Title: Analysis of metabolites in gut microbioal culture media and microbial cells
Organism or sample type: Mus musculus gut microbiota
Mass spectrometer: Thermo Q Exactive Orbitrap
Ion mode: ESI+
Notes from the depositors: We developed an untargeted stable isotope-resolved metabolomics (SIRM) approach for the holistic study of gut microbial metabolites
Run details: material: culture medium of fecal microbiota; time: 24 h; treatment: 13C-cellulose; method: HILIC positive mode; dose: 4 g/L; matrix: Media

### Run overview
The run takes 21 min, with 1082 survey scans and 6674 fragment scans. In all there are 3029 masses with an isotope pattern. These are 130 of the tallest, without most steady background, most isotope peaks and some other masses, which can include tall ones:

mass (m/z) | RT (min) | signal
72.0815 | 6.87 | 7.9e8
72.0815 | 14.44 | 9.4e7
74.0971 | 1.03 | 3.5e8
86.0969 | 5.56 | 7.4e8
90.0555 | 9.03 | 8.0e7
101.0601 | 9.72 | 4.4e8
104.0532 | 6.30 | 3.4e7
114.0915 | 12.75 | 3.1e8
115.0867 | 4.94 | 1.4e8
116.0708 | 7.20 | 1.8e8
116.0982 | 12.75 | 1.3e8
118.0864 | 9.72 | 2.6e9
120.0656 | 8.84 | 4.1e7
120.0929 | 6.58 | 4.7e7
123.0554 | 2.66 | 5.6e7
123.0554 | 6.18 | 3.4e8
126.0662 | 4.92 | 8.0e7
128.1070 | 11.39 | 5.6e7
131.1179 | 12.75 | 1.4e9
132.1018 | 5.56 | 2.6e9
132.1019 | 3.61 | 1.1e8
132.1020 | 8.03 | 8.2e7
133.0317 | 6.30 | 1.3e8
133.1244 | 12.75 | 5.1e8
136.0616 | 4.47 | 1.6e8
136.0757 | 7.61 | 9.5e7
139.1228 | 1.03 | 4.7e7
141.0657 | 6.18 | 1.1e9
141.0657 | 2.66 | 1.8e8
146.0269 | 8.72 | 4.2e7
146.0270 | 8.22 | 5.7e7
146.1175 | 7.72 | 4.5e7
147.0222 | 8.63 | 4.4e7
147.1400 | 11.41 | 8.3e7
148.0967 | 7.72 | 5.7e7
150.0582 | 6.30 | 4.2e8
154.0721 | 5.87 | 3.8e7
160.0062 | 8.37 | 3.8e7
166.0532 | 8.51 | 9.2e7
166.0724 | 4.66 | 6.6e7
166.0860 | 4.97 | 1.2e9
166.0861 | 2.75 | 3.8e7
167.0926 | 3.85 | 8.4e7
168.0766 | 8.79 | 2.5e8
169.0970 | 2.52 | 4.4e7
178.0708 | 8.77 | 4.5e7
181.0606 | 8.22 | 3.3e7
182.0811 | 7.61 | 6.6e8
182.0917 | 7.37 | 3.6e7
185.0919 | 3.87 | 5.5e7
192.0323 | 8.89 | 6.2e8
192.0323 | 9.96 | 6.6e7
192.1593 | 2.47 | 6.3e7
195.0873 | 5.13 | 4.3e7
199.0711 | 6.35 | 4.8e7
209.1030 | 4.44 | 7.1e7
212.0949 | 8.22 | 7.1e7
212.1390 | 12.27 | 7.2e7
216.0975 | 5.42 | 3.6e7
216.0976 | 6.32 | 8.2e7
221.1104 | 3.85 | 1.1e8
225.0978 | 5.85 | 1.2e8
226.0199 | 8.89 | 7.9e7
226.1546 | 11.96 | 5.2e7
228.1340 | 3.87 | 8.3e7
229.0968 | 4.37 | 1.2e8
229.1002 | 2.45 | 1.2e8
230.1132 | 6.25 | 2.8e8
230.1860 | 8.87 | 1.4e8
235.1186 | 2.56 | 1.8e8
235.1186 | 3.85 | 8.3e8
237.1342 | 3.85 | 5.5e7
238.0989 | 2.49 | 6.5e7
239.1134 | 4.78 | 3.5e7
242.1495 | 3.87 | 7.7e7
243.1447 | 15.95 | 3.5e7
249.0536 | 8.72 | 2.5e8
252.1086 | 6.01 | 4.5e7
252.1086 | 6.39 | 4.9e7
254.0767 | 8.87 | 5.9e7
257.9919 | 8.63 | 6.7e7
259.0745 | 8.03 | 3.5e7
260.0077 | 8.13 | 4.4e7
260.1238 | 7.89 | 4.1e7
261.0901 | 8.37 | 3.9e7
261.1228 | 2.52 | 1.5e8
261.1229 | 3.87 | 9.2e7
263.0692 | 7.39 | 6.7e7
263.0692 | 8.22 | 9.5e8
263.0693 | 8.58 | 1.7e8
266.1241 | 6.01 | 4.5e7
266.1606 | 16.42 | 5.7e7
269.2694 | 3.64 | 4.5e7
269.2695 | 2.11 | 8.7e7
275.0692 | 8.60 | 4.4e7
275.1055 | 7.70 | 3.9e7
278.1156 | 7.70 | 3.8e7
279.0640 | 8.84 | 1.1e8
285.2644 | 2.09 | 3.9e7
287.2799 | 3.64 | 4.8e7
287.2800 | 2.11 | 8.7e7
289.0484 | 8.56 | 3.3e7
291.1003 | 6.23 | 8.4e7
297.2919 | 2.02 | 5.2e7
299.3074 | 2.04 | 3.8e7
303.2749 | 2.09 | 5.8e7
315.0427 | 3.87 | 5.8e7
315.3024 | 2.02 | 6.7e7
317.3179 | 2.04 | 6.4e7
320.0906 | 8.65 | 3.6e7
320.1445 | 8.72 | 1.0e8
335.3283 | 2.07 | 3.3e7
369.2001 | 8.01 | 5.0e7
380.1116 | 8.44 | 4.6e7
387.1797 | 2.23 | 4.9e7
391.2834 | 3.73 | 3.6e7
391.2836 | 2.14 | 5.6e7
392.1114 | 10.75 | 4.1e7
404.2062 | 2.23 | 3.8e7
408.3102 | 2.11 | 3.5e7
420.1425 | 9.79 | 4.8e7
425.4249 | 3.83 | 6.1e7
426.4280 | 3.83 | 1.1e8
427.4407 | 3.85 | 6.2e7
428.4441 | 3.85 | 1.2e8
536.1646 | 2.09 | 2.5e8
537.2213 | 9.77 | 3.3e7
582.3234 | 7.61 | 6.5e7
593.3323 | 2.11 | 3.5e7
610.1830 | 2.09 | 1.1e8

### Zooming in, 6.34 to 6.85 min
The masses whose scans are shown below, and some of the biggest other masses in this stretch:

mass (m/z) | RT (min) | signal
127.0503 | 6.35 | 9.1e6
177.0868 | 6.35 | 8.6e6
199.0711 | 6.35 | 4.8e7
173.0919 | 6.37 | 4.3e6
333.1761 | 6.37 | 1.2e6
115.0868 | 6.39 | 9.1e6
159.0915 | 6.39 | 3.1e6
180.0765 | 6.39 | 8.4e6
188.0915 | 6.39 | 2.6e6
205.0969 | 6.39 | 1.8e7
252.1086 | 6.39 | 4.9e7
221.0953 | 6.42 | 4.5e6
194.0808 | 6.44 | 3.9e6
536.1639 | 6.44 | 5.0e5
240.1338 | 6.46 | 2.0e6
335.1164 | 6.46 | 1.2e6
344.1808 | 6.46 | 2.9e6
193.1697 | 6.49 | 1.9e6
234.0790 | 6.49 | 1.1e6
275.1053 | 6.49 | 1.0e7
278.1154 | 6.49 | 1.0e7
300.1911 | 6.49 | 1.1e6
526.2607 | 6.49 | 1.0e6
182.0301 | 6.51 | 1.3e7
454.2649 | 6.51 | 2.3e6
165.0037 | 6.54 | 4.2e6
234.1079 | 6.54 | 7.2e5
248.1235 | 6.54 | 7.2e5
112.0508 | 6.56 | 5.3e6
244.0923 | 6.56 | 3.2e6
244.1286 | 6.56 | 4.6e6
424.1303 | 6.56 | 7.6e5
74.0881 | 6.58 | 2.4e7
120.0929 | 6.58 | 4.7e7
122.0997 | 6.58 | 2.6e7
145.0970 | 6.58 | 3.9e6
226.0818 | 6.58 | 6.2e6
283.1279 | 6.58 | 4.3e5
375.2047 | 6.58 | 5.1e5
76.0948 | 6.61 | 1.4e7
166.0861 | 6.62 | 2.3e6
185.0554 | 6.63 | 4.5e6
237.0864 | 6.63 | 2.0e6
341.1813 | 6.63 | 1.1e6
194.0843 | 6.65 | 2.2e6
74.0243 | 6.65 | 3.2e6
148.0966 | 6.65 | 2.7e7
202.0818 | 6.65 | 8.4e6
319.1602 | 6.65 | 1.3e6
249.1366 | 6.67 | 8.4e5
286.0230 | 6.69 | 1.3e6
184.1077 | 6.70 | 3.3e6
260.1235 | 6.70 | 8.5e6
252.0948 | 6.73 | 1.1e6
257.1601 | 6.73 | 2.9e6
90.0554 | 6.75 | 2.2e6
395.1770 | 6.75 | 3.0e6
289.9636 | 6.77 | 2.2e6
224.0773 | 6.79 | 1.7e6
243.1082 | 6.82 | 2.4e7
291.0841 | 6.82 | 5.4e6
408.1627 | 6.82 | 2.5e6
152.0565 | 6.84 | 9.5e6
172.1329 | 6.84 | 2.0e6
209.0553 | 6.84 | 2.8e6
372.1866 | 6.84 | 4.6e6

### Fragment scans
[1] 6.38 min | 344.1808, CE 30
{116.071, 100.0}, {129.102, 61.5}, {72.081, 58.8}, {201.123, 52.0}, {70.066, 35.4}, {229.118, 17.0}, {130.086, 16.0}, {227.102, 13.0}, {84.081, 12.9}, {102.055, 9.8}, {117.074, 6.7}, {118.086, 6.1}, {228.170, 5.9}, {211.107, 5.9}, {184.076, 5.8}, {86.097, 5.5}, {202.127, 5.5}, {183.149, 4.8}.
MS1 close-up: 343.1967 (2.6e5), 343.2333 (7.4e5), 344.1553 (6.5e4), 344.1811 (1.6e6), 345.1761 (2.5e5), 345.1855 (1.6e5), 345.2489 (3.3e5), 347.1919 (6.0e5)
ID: Composition C15H26N3O6+; not identified further. Possibly formed in the source.
Annotated peaks: m/z 229.118 C10H17N2O4+; m/z 228.170 C11H22N3O2+; m/z 227.102 C10H15N2O4+; m/z 211.107 C10H15N2O3+; m/z 201.123 C9H17N2O3+; m/z 184.076 C12H10NO+; m/z 183.149 C10H19N2O+; m/z 130.086 C6H12NO2+; m/z 129.102 C6H13N2O+; m/z 118.086 C5H12NO2+; m/z 116.071 C5H10NO2+; m/z 102.055 C4H8NO2+; m/z 86.097 C5H12N+; m/z 84.081 C5H10N+; m/z 72.081 C4H10N+; m/z 70.066 C4H8N+

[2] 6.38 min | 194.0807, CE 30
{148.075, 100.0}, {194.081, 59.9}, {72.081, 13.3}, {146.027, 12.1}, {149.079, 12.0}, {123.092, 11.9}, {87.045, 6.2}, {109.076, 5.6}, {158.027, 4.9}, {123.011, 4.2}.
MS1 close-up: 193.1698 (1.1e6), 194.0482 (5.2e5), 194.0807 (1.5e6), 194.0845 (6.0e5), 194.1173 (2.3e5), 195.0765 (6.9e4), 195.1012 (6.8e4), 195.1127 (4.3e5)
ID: Ion C10H12NO3+, likely [M+H]+ of C10H11NO3; structure open.
Annotated peaks: m/z 194.081 C10H12NO3+ precursor; m/z 148.075 C9H10NO+ loss of CH2O2; m/z 87.045 C4H7O2+

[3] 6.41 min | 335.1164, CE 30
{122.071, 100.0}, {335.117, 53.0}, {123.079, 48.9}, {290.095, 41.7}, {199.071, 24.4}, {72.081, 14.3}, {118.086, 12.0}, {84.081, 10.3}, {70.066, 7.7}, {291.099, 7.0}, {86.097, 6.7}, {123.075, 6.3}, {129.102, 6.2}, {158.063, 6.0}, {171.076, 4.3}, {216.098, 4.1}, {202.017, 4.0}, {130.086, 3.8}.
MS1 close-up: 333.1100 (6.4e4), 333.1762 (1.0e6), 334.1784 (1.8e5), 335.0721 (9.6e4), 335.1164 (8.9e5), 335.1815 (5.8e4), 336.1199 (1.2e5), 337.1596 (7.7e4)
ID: Precursor loses CH3NO to 290.095. Low-mass fragments fit 122.071 C6H8N3+, 118.086 C5H12NO2+, 86.097 C5H12N+, 84.081 C5H10N+, 72.081 C4H10N+, 70.066 C4H8N+. Formula candidates: C15H19N4O3S+, score 0.36. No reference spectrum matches.

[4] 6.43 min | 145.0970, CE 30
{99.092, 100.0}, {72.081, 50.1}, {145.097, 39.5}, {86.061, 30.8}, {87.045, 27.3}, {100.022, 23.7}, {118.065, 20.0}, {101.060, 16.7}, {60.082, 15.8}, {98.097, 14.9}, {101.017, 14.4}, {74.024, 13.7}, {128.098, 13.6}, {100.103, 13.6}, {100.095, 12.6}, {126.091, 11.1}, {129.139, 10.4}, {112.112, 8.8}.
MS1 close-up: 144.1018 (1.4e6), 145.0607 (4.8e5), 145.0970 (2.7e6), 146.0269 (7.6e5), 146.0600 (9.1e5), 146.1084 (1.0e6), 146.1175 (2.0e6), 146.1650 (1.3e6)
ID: Ion C6H13N2O2+, likely [M+H]+ of C6H12N2O2; structure open.
Annotated peaks: m/z 145.097 C6H13N2O2+ precursor; m/z 101.060 C5H9O2+ loss of CH4N2; m/z 99.092 C5H11N2+ loss of CH2O2; m/z 87.045 C4H7O2+ loss of C2H6N2; m/z 86.061 C4H8NO+ loss of C2H5NO; m/z 74.024 C2H4NO2+ loss of C4H9N; m/z 72.081 C4H10N+ loss of C2H3NO2; m/z 60.082 C3H10N+ loss of C3H3NO2

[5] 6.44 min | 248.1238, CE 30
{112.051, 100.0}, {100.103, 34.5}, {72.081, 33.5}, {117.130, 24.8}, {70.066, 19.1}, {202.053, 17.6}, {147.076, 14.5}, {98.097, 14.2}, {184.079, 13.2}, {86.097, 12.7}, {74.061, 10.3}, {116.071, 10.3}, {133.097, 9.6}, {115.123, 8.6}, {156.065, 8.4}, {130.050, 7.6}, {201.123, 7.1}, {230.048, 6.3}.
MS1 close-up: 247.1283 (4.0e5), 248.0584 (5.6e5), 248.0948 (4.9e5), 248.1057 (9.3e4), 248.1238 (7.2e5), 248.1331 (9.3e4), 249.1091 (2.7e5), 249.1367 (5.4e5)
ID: Best ion formula, uncertain: C9H18N3O5+. Another ion of the same compound would help confirm this. The spectrum may be mixed.
Annotated peaks: m/z 156.065 C7H10NO3+ loss of C2H8N2O2; m/z 147.076 C5H11N2O3+; m/z 133.097 C5H13N2O2+; m/z 130.050 C5H8NO3+; m/z 116.071 C5H10NO2+; m/z 115.123 C6H15N2+; m/z 112.051 C4H6N3O+; m/z 98.097 C6H12N+; m/z 86.097 C5H12N+; m/z 74.061 C3H8NO+; m/z 72.081 C4H10N+; m/z 70.066 C4H8N+

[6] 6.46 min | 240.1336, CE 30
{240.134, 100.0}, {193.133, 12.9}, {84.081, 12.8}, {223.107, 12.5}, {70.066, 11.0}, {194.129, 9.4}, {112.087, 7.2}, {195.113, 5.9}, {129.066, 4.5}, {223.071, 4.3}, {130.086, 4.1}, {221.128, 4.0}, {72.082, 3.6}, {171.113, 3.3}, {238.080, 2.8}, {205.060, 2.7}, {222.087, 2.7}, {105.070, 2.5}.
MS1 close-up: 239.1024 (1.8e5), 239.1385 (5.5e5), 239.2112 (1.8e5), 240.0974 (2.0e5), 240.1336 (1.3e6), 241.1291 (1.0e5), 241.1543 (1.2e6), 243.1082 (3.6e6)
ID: Best ion formula, uncertain: C11H18N3O3+.
Annotated peaks: m/z 240.134 C11H18N3O3+ precursor; m/z 223.107 C11H15N2O3+ loss of NH3; m/z 195.113 C10H15N2O2+ loss of CH3NO; m/z 194.129 C10H16N3O+ loss of CH2O2; m/z 171.113 C8H15N2O2+ loss of C3H3NO; m/z 130.086 C6H12NO2+; m/z 129.066 C5H9N2O2+; m/z 112.087 C5H10N3+; m/z 105.070 C8H9+; m/z 84.081 C5H10N+; m/z 72.082 C4H10N+; m/z 70.066 C4H8N+

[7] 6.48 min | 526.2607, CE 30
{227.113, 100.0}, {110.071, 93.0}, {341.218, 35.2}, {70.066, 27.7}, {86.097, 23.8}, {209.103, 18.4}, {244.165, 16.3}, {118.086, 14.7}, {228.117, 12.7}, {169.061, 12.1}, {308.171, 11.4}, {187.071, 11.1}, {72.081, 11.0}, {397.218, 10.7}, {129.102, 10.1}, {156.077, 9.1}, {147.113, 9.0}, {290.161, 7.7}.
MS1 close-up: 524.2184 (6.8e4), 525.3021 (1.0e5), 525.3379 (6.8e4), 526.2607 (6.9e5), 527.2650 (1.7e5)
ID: [M+H]+ of C22H35N7O8; a weak lead is CC(C)CC(NC(=O)CNC(=O)C(N)CCC(=O)O)C(=O)NC(Cc1cnc[nH]1)C(=O)NC(C)C(=O)O or something close to it. Class: Polypeptides.
Annotated peaks: m/z 397.218 C17H29N6O5+; m/z 244.165 C11H22N3O3+; m/z 187.071 C7H11N2O4+; m/z 169.061 C7H9N2O3+; m/z 156.077 C6H10N3O2+; m/z 147.113 C6H15N2O2+; m/z 129.102 C6H13N2O+; m/z 118.086 C5H12NO2+; m/z 110.071 C5H8N3+; m/z 86.097 C5H12N+; m/z 72.081 C4H10N+; m/z 70.066 C4H8N+
Chance of each structure for C22H35N7O8 [M+H]+: CC(C)CC(NC(=O)CNC(=O)C(N)CCC(=O)O)C(=O)NC(Cc1cnc[nH]1)C(=O)NC(C)C(=O)O (0.24); CCC(C)C(NC(=O)CNC(=O)C(N)CCC(=O)O)C(=O)NC(Cc1cnc[nH]1)C(=O)NC(C)C(=O)O (in silico) (0.03); not listed (0.73)

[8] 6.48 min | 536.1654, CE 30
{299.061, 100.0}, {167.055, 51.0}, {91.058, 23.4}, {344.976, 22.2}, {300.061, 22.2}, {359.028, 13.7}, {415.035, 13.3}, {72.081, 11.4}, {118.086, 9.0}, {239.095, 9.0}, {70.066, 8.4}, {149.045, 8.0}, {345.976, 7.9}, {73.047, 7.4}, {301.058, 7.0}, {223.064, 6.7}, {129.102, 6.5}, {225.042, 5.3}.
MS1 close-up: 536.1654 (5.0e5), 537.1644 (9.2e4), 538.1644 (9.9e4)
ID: Reads as siloxane background ion.

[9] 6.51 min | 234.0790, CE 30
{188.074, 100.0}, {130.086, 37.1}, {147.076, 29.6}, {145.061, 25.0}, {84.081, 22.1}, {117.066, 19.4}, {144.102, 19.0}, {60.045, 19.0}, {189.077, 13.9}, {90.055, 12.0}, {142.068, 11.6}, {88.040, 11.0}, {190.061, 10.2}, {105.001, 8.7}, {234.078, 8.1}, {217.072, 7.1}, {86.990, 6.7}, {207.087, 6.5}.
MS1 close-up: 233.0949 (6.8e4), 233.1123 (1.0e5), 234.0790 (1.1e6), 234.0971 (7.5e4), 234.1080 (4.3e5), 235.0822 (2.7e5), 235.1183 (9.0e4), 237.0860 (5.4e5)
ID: Ion C9H16NO4S+, likely [M+H]+ of C9H15NO4S; structure open.
Annotated peaks: m/z 234.078 C9H16NO4S+ precursor; m/z 188.074 C8H14NO2S+ loss of CH2O2; m/z 144.102 C7H14NO2+ loss of C2H2O2S; m/z 142.068 C7H12NS+ loss of C2H4O4; m/z 130.086 C6H12NO2+; m/z 105.001 C3H5O2S+; m/z 90.055 C3H8NO2+; m/z 88.040 C3H6NO2+; m/z 86.990 C3H3OS+; m/z 84.081 C5H10N+; m/z 60.045 C2H6NO+

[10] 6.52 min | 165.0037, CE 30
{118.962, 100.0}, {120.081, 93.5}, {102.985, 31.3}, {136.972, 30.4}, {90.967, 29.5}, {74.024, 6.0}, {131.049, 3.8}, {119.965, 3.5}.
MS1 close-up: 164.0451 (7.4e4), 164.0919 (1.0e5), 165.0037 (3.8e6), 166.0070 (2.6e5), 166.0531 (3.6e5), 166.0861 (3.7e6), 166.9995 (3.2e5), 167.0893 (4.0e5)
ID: Precursor loses C2H4 to 136.972, C2H6O to 118.962. Formula: undetermined. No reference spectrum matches.

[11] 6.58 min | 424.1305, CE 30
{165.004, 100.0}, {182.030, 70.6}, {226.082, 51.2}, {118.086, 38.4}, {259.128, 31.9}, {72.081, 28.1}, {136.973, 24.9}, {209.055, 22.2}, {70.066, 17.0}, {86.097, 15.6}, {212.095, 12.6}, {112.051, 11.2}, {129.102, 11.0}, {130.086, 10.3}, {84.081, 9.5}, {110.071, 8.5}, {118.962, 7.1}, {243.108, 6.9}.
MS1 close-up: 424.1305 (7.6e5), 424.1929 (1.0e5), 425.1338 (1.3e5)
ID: Low-mass fragments fit 118.086 C5H12NO2+, 86.097 C5H12N+, 84.081 C5H10N+, 72.081 C4H10N+, 70.066 C4H8N+. Commonly read as 86.097 (leucine or isoleucine immonium), 70.066 (proline immonium), though other structures fit. Formula: undetermined. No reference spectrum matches.

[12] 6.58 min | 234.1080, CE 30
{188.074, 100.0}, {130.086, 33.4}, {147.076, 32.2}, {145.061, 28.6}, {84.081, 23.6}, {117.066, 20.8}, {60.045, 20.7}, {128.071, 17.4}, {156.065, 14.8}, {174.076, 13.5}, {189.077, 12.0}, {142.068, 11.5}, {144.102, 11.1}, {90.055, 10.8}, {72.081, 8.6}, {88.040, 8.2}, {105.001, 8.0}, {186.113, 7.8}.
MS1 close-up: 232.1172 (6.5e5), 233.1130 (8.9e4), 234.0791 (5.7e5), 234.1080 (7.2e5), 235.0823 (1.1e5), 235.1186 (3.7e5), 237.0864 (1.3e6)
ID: Composition C8H16N3O5+; not identified further. Another ion of the same compound would help confirm this.
Annotated peaks: m/z 174.076 C7H12NO4+ loss of CH4N2O; m/z 156.065 C7H10NO3+ loss of CH6N2O2; m/z 147.076 C5H11N2O3+ loss of C3H5NO2; m/z 145.061 C5H9N2O3+ loss of C3H7NO2; m/z 144.102 C7H14NO2+ loss of CH2N2O3; m/z 130.086 C6H12NO2+; m/z 128.071 C6H10NO2+; m/z 117.066 C4H9N2O2+; m/z 90.055 C3H8NO2+; m/z 88.040 C3H6NO2+; m/z 84.081 C5H10N+; m/z 72.081 C4H10N+; m/z 60.045 C2H6NO+

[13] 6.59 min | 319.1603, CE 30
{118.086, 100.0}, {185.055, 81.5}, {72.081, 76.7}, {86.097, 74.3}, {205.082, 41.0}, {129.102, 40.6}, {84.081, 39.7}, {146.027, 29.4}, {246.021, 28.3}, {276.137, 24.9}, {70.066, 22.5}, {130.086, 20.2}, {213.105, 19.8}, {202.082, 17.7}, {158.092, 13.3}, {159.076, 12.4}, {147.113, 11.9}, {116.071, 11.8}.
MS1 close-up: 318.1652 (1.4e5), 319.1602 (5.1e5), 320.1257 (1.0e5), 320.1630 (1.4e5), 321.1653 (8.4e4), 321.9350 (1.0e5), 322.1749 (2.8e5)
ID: Best ion formula, uncertain: C12H23N4O6+. Another ion of the same compound would help confirm this.
Annotated peaks: m/z 205.082 C7H13N2O5+; m/z 202.082 C7H12N3O4+; m/z 185.055 C7H9N2O4+; m/z 159.076 C6H11N2O3+; m/z 158.092 C6H12N3O2+; m/z 147.113 C6H15N2O2+; m/z 130.086 C6H12NO2+; m/z 129.102 C6H13N2O+; m/z 118.086 C5H12NO2+; m/z 116.071 C5H10NO2+; m/z 86.097 C5H12N+; m/z 84.081 C5H10N+; m/z 72.081 C4H10N+; m/z 70.066 C4H8N+

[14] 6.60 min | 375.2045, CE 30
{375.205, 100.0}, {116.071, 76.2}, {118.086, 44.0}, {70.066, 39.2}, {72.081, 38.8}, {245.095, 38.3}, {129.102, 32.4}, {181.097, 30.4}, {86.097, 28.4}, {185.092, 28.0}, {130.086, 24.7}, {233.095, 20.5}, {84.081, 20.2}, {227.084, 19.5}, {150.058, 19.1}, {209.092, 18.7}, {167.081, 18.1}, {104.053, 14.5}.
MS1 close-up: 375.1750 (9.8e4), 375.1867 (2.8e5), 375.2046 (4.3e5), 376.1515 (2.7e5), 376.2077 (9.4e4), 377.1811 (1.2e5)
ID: Low-mass fragments fit 118.086 C5H12NO2+, 116.071 C5H10NO2+, 86.097 C5H12N+, 84.081 C5H10N+, 72.081 C4H10N+, 70.066 C4H8N+. Commonly read as 86.097 (leucine or isoleucine immonium), 84.081 (lysine or pipecolate immonium), 70.066 (proline immonium), though other structures fit. Formula candidates: C16H31N4O4S+, score 0.10. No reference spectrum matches.

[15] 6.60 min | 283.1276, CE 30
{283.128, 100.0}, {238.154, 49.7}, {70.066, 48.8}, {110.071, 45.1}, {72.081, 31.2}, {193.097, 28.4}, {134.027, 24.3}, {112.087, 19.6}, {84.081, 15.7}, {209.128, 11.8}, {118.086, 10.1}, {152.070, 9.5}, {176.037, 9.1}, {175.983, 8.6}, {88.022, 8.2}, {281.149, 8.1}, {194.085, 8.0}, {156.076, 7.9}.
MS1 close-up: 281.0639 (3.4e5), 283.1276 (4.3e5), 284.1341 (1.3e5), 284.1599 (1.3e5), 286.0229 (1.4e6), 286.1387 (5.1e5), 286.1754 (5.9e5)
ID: Precursor loses C2H2O3 to 209.128. Low-mass fragments fit 118.086 C5H12NO2+, 84.081 C5H10N+, 72.081 C4H10N+, 70.066 C4H8N+. Commonly read as 84.081 (lysine or pipecolate immonium), 70.066 (proline immonium), though other structures fit. Formula: undetermined. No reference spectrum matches.

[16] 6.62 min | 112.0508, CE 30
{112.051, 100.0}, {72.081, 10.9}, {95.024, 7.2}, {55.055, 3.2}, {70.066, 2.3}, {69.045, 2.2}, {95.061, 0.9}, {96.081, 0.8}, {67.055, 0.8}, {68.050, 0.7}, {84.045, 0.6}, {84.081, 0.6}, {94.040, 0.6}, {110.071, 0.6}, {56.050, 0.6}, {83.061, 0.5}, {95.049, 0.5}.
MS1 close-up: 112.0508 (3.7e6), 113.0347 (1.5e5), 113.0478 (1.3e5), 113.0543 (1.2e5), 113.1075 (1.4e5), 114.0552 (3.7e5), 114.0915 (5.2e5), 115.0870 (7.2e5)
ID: Ion C4H6N3O+, likely [M+H]+ of C4H5N3O; structure open.

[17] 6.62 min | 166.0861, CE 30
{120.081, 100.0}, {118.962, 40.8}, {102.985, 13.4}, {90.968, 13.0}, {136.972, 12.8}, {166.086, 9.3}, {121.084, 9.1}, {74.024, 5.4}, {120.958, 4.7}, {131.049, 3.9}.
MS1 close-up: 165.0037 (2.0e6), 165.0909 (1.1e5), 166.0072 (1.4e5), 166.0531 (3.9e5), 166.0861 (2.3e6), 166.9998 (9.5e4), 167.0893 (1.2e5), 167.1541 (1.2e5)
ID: Composition C9H12NO2+; not identified further.
Annotated peaks: m/z 166.086 C9H12NO2+ precursor; m/z 120.081 C8H10N+ loss of CH2O2; m/z 74.024 C2H4NO2+ loss of C7H8

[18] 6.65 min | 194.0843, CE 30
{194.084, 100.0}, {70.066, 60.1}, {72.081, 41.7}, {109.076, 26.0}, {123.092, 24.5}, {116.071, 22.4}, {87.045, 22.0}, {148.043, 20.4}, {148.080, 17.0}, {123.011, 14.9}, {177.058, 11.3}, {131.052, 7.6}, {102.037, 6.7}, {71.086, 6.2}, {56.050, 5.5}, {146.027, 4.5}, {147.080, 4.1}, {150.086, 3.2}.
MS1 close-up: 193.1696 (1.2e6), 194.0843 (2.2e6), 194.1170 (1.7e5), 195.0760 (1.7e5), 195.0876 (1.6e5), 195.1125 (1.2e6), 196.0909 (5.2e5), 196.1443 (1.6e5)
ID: Ion C7H16NO3S+, likely [M+H]+ of C7H15NO3S; structure open.
Annotated peaks: m/z 194.084 C7H16NO3S+ precursor; m/z 177.058 C7H13O3S+ loss of NH3; m/z 148.080 C6H14NOS+ loss of CH2O2; m/z 148.043 C5H10NO2S+ loss of C2H6O; m/z 146.027 C5H8NO2S+; m/z 131.052 C6H11OS+ loss of CH5NO2; m/z 123.011 C3H7O3S+ loss of C4H9N; m/z 116.071 C5H10NO2+ loss of C2H6OS; m/z 102.037 C4H8NS+ loss of C3H8O3; m/z 87.045 C4H7O2+; m/z 72.081 C4H10N+; m/z 71.086 C5H11+; m/z 70.066 C4H8N+; m/z 56.050 C3H6N+

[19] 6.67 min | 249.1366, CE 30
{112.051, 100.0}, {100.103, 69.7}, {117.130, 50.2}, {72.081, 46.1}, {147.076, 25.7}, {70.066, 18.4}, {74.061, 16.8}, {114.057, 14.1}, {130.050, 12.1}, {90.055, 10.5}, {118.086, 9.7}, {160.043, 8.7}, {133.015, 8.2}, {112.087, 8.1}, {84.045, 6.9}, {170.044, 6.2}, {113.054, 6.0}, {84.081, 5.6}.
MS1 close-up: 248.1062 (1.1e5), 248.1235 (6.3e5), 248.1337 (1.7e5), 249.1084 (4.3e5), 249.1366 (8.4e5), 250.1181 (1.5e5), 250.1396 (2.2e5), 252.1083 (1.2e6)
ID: Low-mass fragments fit 118.086 C5H12NO2+, 90.055 C3H8NO2+, 84.081 C5H10N+, 84.045 C4H6NO+, 74.061 C3H8NO+, 72.081 C4H10N+, 70.066 C4H8N+. Commonly read as 70.066 (proline immonium), though other structures fit. Formula: undetermined. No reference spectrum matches.

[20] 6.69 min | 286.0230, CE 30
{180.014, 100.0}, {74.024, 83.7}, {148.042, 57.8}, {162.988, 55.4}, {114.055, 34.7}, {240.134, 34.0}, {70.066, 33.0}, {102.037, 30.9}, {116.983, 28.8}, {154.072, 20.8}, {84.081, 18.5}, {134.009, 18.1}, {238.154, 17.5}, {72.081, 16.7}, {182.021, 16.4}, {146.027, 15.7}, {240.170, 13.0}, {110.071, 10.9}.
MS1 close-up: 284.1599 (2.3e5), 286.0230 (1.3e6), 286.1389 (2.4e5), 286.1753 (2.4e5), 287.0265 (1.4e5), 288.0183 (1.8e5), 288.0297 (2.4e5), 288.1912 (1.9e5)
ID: Formula candidates: C7H12NO9S+, score 0.66. Under C7H12NO9S+: fragments: 180.014 C4H6NO7+, 162.988 C4H3O7+, 154.072 C4H12NO5+, 146.027 C5H8NO2S+, 134.009 C3H4NO5+, 116.983 C3HO5+, 114.055 C5H8NO2+, 102.037 C4H8NS+, 84.081 C5H10N+, 74.024 C2H4NO2+, 72.081 C4H10N+, 70.066 C4H8N+. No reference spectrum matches.

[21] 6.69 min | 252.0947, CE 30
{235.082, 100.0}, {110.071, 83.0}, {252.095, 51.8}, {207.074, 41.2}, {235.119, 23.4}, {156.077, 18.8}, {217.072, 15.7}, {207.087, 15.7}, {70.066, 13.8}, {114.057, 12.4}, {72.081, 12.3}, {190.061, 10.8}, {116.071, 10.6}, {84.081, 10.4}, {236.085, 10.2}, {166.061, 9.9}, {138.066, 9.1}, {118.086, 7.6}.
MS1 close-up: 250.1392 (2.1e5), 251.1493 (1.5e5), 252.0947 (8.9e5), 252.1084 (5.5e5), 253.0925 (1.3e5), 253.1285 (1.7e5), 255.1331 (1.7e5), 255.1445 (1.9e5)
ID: Best ion formula, uncertain: C9H15N3NaO4+. Another ion of the same compound would help confirm this.
Annotated peaks: m/z 252.095 C9H15N3NaO4+ precursor; m/z 207.074 C8H12N2NaO3+ loss of CH3NO; m/z 166.061 C7H8N3O2+; m/z 156.077 C6H10N3O2+ loss of C3H5NaO2; m/z 138.066 C6H8N3O+; m/z 118.086 C5H12NO2+; m/z 116.071 C5H10NO2+; m/z 110.071 C5H8N3+; m/z 84.081 C5H10N+; m/z 72.081 C4H10N+; m/z 70.066 C4H8N+

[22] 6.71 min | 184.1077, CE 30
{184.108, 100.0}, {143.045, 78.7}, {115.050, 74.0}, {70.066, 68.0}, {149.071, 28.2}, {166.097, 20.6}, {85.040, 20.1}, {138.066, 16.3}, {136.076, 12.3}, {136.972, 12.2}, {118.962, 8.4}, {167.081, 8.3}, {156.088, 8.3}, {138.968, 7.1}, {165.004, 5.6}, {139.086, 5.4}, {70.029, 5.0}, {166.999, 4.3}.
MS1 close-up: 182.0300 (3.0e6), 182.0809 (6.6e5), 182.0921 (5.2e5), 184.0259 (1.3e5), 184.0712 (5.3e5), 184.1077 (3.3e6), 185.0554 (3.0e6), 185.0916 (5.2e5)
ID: Composition C8H14N3O2+; not identified further.
Annotated peaks: m/z 184.108 C8H14N3O2+ precursor; m/z 167.081 C8H11N2O2+ loss of NH3; m/z 166.097 C8H12N3O+ loss of H2O; m/z 149.071 C8H9N2O+ loss of H2O + NH3; m/z 139.086 C7H11N2O+ loss of CH3NO; m/z 138.066 C6H8N3O+ loss of C2H6O; m/z 115.050 C4H7N2O2+ loss of C4H7N; m/z 85.040 C3H5N2O+ loss of C5H9NO; m/z 70.066 C4H8N+; m/z 70.029 C3H4NO+

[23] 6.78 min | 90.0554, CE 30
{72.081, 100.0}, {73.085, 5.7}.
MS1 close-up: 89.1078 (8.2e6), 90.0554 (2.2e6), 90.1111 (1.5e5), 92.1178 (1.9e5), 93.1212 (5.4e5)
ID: Composition C3H8NO2+; not identified further. Some main peaks are unassigned, so the spectrum may be mixed.

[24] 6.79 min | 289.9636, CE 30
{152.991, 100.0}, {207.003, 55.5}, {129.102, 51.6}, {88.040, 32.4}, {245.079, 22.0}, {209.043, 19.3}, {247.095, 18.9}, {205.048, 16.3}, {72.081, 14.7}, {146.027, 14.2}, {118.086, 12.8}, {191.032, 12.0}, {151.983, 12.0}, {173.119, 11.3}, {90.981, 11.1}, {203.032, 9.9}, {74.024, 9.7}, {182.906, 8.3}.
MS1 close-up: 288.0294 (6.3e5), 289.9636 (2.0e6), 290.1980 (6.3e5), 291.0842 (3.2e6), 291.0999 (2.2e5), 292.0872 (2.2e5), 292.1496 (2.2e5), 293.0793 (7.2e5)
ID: Low-mass fragments fit 88.040 C3H6NO2+, 74.024 C2H4NO2+, 72.081 C4H10N+. Formula: undetermined. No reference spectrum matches.

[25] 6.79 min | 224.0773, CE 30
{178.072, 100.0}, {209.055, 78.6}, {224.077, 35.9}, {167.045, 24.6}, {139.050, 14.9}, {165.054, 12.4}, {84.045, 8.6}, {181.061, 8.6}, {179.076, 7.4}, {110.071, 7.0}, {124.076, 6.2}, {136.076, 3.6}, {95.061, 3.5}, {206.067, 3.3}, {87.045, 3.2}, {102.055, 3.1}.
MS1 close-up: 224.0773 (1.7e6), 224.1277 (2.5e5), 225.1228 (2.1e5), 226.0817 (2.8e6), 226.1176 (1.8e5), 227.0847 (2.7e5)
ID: Ion C8H10N5O3+, likely [M+H]+ of C8H9N5O3; structure open.
Annotated peaks: m/z 224.077 C8H10N5O3+ precursor; m/z 209.055 C7H7N5O3+•; m/z 178.072 C7H8N5O+ loss of CH2O2; m/z 167.045 C7H7N2O3+ loss of CH3N3; m/z 165.054 C7H7N3O2+•; m/z 139.050 C6H7N2O2+ loss of C2H3N3O; m/z 110.071 C5H8N3+; m/z 84.045 C4H6NO+

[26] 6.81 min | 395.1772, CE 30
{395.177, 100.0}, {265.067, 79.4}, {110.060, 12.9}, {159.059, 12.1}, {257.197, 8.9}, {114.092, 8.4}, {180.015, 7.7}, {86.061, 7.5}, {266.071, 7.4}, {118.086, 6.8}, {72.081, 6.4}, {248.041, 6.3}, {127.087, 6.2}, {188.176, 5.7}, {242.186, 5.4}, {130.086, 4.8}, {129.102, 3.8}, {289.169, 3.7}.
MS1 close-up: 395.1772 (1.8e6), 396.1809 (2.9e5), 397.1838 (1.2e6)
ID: Low-mass fragments fit 118.086 C5H12NO2+, 86.061 C4H8NO+, 72.081 C4H10N+. Formula: undetermined. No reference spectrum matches.

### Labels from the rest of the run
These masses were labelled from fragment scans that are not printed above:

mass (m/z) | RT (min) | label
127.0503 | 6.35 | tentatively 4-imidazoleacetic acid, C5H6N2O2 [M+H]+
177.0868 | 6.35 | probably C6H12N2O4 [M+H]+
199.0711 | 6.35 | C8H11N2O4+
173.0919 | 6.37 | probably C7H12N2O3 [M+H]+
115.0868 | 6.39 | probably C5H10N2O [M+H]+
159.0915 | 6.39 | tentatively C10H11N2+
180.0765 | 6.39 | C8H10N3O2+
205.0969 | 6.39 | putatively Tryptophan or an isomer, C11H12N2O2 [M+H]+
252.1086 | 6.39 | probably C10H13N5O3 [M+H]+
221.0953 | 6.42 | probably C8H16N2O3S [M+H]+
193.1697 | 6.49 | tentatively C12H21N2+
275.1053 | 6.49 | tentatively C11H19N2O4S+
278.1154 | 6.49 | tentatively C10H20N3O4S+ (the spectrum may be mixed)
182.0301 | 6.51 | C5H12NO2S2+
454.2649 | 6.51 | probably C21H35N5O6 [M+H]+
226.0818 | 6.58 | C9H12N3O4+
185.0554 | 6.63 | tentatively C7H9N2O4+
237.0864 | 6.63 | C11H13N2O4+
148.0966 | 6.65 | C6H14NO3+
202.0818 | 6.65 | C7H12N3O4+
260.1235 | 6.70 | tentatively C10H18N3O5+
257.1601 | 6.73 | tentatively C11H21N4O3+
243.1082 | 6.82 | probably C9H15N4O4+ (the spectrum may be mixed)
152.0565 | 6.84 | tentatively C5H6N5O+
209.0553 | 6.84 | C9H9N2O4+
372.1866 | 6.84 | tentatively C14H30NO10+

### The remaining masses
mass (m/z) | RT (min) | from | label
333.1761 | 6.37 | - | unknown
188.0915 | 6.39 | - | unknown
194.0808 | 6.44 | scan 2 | probably C10H11NO3 [M+H]+
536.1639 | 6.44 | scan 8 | probably a siloxane background ion
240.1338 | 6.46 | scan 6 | tentatively C11H18N3O3+
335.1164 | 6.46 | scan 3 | unknown
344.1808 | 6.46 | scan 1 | C15H26N3O6+
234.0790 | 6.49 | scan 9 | probably C9H15NO4S [M+H]+
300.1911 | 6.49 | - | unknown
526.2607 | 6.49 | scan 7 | tentatively CC(C)CC(NC(=O)CNC(=O)C(N)CCC(=O)O)C(=O)NC(Cc1cnc[nH]1)C(=O)NC(C)C(=O)O or an isomer, C22H35N7O8 [M+H]+
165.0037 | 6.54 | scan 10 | unknown
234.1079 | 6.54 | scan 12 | probably C8H16N3O5+
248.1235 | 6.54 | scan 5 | tentatively C9H18N3O5+ (the spectrum may be mixed)
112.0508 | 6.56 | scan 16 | probably C4H5N3O [M+H]+
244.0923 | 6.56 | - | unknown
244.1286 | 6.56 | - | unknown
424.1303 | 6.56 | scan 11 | unknown
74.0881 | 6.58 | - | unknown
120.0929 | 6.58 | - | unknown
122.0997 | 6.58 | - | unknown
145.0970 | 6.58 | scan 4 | probably C6H12N2O2 [M+H]+
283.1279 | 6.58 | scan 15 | unknown
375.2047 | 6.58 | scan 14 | unknown
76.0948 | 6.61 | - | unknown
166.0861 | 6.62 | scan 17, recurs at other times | C9H12NO2+ (perhaps background, or a peak's tail)
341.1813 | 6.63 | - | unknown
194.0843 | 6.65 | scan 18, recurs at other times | probably C7H15NO3S [M+H]+ (perhaps background, or a peak's tail)
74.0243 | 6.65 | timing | probably an in-source fragment of the molecule that gives 145.0970 (C6H12N2O2)
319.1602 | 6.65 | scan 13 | tentatively C12H23N4O6+
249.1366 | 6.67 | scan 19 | unknown
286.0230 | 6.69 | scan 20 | unknown
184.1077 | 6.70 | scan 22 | C8H14N3O2+
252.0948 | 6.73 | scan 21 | tentatively C9H15N3NaO4+
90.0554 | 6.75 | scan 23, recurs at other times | probably C3H8NO2+ (the spectrum may be mixed) (perhaps background, or a peak's tail)
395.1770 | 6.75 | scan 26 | unknown
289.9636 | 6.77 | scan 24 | unknown
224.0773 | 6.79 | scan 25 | probably C8H9N5O3 [M+H]+
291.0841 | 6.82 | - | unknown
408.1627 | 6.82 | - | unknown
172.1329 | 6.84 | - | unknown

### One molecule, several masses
- At 6.58 min, 2 masses probably come from one molecule, C6H12N2O2: 145.0970 [M+H]+ and 74.0243 fragment.